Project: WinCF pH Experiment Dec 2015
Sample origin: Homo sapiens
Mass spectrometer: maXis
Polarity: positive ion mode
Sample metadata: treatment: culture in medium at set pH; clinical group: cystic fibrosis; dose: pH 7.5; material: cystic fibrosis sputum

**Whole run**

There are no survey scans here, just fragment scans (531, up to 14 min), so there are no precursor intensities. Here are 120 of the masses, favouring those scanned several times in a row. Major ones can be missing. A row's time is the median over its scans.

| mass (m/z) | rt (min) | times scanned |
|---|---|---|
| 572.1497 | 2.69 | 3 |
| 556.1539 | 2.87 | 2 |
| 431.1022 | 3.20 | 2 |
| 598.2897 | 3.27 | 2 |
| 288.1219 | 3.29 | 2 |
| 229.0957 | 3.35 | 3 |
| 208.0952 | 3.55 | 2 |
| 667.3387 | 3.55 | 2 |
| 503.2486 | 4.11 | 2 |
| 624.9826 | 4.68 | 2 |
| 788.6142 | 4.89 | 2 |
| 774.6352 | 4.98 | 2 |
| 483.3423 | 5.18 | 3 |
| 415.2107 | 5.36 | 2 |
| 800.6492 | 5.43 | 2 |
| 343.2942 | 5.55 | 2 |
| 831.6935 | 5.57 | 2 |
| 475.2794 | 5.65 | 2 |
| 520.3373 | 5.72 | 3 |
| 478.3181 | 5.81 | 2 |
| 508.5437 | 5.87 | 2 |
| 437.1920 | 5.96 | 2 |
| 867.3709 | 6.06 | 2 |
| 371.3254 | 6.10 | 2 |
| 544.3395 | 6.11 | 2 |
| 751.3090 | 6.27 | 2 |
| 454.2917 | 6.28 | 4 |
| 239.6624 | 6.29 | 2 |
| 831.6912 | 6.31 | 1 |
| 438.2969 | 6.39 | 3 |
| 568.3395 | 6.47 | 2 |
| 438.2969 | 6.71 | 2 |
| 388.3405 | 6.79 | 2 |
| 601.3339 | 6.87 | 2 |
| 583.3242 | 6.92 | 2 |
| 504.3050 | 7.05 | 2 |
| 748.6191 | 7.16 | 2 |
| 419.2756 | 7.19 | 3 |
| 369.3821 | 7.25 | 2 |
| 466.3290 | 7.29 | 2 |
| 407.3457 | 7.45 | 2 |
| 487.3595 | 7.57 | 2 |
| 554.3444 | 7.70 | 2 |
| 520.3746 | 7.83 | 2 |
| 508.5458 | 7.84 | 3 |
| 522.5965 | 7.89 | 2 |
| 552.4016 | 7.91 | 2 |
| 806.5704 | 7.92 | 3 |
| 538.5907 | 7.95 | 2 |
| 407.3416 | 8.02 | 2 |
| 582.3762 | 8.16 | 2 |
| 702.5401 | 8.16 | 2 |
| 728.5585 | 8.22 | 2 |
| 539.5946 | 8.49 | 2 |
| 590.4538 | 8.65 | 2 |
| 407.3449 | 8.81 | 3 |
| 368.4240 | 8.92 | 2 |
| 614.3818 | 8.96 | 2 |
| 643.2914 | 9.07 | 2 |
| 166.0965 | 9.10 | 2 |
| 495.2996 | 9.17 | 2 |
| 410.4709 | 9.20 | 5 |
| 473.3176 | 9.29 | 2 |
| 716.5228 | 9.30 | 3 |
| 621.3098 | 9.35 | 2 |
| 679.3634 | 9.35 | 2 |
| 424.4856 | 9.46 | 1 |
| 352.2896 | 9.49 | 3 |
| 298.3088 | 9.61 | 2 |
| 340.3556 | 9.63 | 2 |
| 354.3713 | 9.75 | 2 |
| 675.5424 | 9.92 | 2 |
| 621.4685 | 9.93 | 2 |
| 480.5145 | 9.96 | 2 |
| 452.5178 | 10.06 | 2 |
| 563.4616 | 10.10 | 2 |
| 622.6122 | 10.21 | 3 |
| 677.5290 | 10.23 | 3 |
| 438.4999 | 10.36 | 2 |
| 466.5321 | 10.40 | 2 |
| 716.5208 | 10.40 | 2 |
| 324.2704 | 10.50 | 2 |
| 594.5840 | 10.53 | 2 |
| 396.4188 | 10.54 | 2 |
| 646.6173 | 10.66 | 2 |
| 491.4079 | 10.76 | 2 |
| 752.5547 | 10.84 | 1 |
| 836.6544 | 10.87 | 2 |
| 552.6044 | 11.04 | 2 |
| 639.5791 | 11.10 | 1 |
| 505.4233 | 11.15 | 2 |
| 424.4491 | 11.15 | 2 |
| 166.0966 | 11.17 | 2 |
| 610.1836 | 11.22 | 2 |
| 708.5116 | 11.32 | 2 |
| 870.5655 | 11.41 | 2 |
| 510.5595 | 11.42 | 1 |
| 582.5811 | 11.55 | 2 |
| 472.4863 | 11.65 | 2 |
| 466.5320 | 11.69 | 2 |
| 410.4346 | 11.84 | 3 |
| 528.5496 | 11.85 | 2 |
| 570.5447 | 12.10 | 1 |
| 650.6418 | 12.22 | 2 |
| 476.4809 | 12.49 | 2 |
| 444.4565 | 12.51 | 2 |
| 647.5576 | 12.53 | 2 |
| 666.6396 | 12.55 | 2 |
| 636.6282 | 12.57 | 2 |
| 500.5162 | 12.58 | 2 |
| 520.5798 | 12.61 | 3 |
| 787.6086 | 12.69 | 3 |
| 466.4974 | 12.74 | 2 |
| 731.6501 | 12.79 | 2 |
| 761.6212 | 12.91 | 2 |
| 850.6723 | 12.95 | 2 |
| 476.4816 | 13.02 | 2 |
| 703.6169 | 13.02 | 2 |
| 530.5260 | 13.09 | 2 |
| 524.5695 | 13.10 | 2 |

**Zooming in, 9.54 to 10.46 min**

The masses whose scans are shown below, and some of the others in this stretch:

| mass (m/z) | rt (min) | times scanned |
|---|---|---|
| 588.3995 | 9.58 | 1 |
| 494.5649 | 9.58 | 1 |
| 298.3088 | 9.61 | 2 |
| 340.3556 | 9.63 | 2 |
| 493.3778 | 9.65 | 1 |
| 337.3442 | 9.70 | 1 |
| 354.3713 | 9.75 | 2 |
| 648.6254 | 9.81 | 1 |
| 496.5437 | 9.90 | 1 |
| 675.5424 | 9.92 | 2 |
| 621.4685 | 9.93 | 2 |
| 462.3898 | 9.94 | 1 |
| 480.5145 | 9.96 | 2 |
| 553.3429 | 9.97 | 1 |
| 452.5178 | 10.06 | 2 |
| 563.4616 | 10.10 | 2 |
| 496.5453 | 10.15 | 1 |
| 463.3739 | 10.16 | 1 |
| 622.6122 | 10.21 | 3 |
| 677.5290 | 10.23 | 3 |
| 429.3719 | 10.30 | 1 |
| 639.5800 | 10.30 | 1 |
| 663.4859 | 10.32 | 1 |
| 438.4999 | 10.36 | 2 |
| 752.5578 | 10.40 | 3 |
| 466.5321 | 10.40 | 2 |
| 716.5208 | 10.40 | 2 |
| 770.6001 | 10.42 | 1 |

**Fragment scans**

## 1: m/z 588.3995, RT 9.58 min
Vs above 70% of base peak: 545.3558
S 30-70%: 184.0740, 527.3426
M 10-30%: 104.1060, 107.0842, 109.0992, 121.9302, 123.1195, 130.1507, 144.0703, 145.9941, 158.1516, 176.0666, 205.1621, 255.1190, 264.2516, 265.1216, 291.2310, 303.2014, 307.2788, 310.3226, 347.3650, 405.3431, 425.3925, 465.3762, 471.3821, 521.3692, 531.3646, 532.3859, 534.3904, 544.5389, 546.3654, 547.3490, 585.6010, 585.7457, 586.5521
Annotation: Precursor ion composition C31H59NO7P+; no structure assigned.
Peak formulas, by exact mass: 104.1060 = C5H14NO+; 107.0842 = C8H11+; 265.1216 = C18H17O2+; 291.2310 = C19H31O2+; 347.3650 = C25H47+; 534.3904 = C28H57NO6P+ (C3H2O lost); 545.3558 = C29H54O7P+ (C2H5N lost)

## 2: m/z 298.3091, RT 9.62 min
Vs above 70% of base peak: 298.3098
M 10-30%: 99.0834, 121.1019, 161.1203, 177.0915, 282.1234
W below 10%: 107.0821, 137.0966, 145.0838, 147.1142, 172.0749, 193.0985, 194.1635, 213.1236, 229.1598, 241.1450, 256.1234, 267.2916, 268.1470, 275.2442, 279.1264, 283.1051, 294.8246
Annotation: Tentative composition C19H40NO+. This scan alone may not settle the call.

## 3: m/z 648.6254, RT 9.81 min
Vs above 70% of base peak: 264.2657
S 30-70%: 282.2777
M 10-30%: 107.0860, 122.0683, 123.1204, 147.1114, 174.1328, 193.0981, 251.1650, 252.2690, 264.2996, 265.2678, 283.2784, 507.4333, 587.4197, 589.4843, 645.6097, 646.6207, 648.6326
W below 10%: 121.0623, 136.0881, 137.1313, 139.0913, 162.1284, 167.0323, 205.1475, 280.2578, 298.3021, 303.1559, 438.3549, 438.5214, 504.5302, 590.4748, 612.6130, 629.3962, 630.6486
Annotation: The fragments point to ceramide: Cer 18:1;O2/24:1, C42H81NO3, [M+H]+.
Peak formulas, by exact mass: 107.0860 = C8H11+; 137.1313 = C10H17+; 251.1650 = C15H23O3+; 252.2690 = C17H34N+; 264.2657 = C18H34N+; 282.2777 = C18H36NO+; 648.6326 = precursor

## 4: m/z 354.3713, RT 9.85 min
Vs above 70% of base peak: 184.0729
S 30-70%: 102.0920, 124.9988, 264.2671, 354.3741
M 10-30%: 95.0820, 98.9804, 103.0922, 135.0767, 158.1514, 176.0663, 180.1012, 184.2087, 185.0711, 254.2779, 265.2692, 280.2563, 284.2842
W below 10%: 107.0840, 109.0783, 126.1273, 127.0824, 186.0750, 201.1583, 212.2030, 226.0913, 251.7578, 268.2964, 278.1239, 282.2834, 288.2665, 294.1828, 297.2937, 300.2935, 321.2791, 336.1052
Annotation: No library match. No confident formula. Fragments with one fitting formula: 126.1273 C8H16N+, 102.0920 C5H12NO+.

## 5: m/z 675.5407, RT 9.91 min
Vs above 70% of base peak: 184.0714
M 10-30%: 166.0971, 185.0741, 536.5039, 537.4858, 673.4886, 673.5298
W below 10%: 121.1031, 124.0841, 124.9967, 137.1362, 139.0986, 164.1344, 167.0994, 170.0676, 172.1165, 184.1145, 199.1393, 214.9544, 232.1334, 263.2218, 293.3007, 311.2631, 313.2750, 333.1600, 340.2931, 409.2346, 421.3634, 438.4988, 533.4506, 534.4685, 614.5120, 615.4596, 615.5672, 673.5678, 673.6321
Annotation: Fragments are those of a sphingomyelin. Mass fits SM 32:1;O2, C37H75N2O6P, as [M+H]+. Only the total of carbons and double bonds is known.
Peak formulas, by exact mass: 124.9967 = C4HN2O3+; 166.0971 = C10H14O2+•; 438.4988 = C30H64N+; 536.5039 = C34H66NO3+ (C3H10NO3P lost)

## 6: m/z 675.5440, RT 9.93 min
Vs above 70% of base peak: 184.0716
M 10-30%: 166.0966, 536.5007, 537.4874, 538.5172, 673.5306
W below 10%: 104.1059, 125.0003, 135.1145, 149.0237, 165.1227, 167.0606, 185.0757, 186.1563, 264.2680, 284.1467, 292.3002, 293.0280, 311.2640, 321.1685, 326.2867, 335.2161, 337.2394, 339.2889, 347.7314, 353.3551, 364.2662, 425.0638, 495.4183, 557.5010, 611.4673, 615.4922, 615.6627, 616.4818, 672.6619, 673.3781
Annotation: Tentatively the lipid SM 32:1;O2 (C37H75N2O6P, [M+H]+). Confidence 0.58.
Peak formulas, by exact mass: 104.1059 = C5H14NO+; 125.0003 = C2H6O4P+; 149.0237 = C8H5O3+; 165.1227 = C6H17N2O3+; 264.2680 = C18H34N+; 292.3002 = C20H38N+; 536.5007 = C34H66NO3+ (C3H10NO3P lost); 538.5172 = C34H68NO3+ (C3H8NO3P lost)

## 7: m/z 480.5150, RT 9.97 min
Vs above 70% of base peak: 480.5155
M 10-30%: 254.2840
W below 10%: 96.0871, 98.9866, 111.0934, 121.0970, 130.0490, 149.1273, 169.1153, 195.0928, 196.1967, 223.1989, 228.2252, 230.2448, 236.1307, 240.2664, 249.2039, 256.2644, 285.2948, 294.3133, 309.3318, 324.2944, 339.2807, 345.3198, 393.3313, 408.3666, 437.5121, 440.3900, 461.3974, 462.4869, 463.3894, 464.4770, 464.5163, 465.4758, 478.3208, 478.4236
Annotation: Tentative composition C32H66NO+. This scan alone may not settle the call.

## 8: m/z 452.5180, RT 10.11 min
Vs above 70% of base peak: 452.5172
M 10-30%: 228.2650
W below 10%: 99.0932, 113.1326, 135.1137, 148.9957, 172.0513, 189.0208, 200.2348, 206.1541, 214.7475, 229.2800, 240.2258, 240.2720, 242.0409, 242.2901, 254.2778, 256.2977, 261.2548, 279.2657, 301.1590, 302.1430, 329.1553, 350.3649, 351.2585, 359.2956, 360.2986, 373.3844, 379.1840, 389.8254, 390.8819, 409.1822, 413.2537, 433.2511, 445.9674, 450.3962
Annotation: Tentative composition C31H66N+. This scan alone may not settle the call.

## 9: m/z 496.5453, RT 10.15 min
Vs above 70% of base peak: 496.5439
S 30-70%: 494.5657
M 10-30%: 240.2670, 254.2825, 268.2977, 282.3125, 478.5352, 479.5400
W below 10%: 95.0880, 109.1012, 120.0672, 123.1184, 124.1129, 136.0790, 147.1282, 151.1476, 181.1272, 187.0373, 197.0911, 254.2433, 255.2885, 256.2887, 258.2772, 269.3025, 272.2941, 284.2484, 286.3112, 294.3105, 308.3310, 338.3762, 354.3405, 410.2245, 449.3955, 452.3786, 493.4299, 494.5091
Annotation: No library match. No confident formula. Mass differences fit H2O to 478.5352. Fragments with one fitting formula: 151.1476 C11H19+, 109.1012 C8H13+.

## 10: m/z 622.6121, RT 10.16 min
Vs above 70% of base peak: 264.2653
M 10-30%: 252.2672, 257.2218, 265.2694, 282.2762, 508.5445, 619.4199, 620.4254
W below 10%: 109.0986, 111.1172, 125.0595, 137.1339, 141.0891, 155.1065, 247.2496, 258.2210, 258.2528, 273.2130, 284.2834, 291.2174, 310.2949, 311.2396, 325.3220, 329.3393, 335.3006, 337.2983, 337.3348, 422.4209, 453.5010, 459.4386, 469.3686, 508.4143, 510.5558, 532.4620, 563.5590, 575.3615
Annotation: Fragments are those of a ceramide. Mass fits Cer 18:1;O2/22:0, C40H79NO3, as [M+H]+.
Peak formulas, by exact mass: 111.1172 = C8H15+; 125.0595 = C7H9O2+; 155.1065 = C9H15O2+; 252.2672 = C17H34N+; 258.2210 = C18H28N+; 282.2762 = C18H36NO+; 329.3393 = C21H45O2+; 453.5010 = C31H65O+ (C9H15NO2 lost); 508.5445 = C34H70NO+ (C6H10O2 lost); 510.5558 = C34H72NO+ (C6H8O2 lost)

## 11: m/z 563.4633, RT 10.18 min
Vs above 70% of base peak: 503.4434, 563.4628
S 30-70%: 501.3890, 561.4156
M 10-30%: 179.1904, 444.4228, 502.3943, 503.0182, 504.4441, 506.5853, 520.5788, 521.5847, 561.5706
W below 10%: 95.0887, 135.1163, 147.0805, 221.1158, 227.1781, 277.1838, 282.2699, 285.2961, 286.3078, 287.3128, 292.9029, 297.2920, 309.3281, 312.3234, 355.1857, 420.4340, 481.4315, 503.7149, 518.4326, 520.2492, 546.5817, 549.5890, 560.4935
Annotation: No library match. No confident formula. Mass differences fit C2H4O2 to 503.4434. Fragments with one fitting formula: 135.1163 C10H15+.

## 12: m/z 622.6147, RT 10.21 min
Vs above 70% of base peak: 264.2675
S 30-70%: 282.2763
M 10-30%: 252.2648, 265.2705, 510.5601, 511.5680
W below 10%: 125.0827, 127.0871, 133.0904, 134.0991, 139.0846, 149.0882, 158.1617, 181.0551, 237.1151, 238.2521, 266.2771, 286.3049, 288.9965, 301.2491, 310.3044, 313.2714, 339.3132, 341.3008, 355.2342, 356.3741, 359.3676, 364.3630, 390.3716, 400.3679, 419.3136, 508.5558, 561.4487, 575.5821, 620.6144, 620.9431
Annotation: Tentatively the lipid Cer 40:1;O2 (C40H79NO3, [M+H]+). This scan alone may not settle the call. Confidence 0.70.
Peak formulas, by exact mass: 238.2521 = C16H32N+; 264.2675 = C18H34N+; 282.2763 = C18H36NO+; 313.2714 = C19H37O3+; 510.5601 = C34H72NO+ (C6H8O2 lost)

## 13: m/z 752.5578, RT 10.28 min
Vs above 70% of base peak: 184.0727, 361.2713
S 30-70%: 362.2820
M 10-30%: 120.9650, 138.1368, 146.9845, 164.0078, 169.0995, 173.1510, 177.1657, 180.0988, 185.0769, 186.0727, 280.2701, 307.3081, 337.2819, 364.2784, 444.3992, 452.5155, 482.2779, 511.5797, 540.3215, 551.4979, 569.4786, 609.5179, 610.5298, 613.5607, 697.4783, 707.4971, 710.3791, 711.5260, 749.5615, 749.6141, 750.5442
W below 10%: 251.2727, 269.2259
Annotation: Tentative composition C43H79NO7P+. Confidence 0.69.
Peak formulas, by exact mass: 146.9845 = C4H4O4P+; 169.0995 = C13H13+; 251.2727 = C18H35+; 269.2259 = C20H29+; 361.2713 = C23H37O3+; 452.5155 = C31H66N+; 482.2779 = C26H43O6P+•; 540.3215 = C29H49O7P+•; 551.4979 = C35H67O4+; 610.5298 = C37H73NO3P+ (C6H6O4 lost); 707.4971 = C41H72O7P+ (C2H7N lost); 711.5260 = C41H76O7P+ (C2H3N lost)

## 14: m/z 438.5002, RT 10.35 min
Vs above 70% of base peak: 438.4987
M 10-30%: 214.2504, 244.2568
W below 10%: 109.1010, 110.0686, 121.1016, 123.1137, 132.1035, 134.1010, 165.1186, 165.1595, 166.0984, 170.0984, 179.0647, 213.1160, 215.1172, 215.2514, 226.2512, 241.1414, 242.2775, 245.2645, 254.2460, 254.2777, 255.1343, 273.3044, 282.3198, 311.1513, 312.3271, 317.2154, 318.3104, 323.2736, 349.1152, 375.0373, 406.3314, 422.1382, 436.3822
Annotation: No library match. No confident formula. Fragments with one fitting formula: 121.1016 C9H13+, 109.1010 C8H13+.

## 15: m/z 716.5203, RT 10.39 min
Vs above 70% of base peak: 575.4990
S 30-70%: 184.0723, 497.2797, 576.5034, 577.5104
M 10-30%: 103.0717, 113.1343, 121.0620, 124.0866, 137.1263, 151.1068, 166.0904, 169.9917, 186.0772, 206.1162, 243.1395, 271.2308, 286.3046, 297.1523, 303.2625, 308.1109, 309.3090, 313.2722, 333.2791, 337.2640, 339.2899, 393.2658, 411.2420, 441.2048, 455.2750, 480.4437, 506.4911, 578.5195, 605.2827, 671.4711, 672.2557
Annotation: Ion formula C39H75NO8P+; adduct and structure open. Confidence 0.97. Likely class: Glycerophospholipids.
Peak formulas, by exact mass: 206.1162 = C12H16NO2+; 313.2722 = C19H37O3+; 333.2791 = C22H37O2+; 339.2899 = C21H39O3+; 393.2658 = C26H35NO2+•; 455.2750 = C21H44O8P+; 506.4911 = C33H64NO2+; 575.4990 = C37H67O4+ (C2H8NO4P lost)

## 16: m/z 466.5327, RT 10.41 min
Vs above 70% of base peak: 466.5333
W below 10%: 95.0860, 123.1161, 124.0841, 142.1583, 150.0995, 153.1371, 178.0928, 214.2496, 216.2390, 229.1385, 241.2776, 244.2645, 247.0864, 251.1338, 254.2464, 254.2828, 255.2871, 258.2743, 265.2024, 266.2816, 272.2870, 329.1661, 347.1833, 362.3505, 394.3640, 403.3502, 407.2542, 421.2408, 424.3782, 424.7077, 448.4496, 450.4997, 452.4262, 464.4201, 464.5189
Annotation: Tentative composition C32H68N+. This scan alone may not settle the call.

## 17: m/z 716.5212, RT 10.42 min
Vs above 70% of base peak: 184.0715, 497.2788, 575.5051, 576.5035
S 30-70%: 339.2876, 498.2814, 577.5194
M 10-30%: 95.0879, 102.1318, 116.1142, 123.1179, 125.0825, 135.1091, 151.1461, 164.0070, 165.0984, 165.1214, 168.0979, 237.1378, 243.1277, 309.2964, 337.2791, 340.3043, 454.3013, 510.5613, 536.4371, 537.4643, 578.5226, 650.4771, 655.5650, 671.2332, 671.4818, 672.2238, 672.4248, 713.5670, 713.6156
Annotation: Tentative composition C39H75NO8P+. Confidence 0.84. Likely class: Glycerophospholipids.
Peak formulas, by exact mass: 339.2876 = C21H39O3+; 510.5613 = C34H72NO+; 575.5051 = C37H67O4+ (C2H8NO4P lost); 577.5194 = C37H69O4+ (C2H6NO4P lost); 650.4771 = C34H69NO8P+ (C5H6 lost); 671.4818 = C37H70NO7P+•

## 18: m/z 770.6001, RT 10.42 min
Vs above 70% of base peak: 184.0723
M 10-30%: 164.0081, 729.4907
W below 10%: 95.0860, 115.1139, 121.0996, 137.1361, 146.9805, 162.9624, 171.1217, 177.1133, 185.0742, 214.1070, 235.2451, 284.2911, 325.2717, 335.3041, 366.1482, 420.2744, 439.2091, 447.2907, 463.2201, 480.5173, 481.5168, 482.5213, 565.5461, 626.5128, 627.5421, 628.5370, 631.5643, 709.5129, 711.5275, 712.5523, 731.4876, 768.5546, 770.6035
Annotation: C44H85NO7P+; most likely C44H84NO7P as [M+H]+. No structure assigned. Confidence 0.75.
Peak formulas, by exact mass: 626.5128 = C33H73NO7P+ (C11H12 lost); 627.5421 = C38H76O4P+ (C6H9NO3 lost); 628.5370 = C37H75NO4P+ (C7H10O3 lost); 711.5275 = C41H76O7P+ (C3H9N lost); 770.6035 = precursor

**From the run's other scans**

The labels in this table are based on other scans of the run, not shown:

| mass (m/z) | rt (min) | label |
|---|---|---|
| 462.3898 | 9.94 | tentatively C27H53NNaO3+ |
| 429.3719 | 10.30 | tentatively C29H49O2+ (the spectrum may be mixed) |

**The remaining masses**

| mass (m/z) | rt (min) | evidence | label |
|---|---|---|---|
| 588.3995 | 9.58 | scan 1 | C31H59NO7P+ |
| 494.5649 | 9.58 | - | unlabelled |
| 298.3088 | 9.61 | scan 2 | tentatively C19H40NO+ |
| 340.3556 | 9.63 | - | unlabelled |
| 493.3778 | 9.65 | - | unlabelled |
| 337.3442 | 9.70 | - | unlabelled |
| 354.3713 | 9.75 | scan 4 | unlabelled |
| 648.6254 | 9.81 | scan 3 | Cer 18:1;O2/24:1, C42H81NO3 [M+H]+ |
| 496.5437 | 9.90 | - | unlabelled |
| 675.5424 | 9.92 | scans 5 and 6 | SM 32:1;O2, C37H75N2O6P [M+H]+ |
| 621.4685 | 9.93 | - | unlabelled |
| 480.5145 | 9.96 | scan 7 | tentatively C32H66NO+ |
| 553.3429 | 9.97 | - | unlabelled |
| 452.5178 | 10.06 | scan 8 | tentatively C31H66N+ |
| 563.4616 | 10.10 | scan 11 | unlabelled |
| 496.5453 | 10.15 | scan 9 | unlabelled |
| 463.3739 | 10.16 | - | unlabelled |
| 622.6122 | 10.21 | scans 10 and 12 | Cer 18:1;O2/22:0, C40H79NO3 [M+H]+ |
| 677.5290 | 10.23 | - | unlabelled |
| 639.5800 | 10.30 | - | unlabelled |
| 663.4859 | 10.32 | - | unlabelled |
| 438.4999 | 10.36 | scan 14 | unlabelled |
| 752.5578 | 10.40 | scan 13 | tentatively C43H79NO7P+ |
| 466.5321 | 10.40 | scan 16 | tentatively C32H68N+ |
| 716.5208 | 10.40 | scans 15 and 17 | C39H75NO8P+ |
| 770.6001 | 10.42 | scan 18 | probably C44H84NO7P [M+H]+ |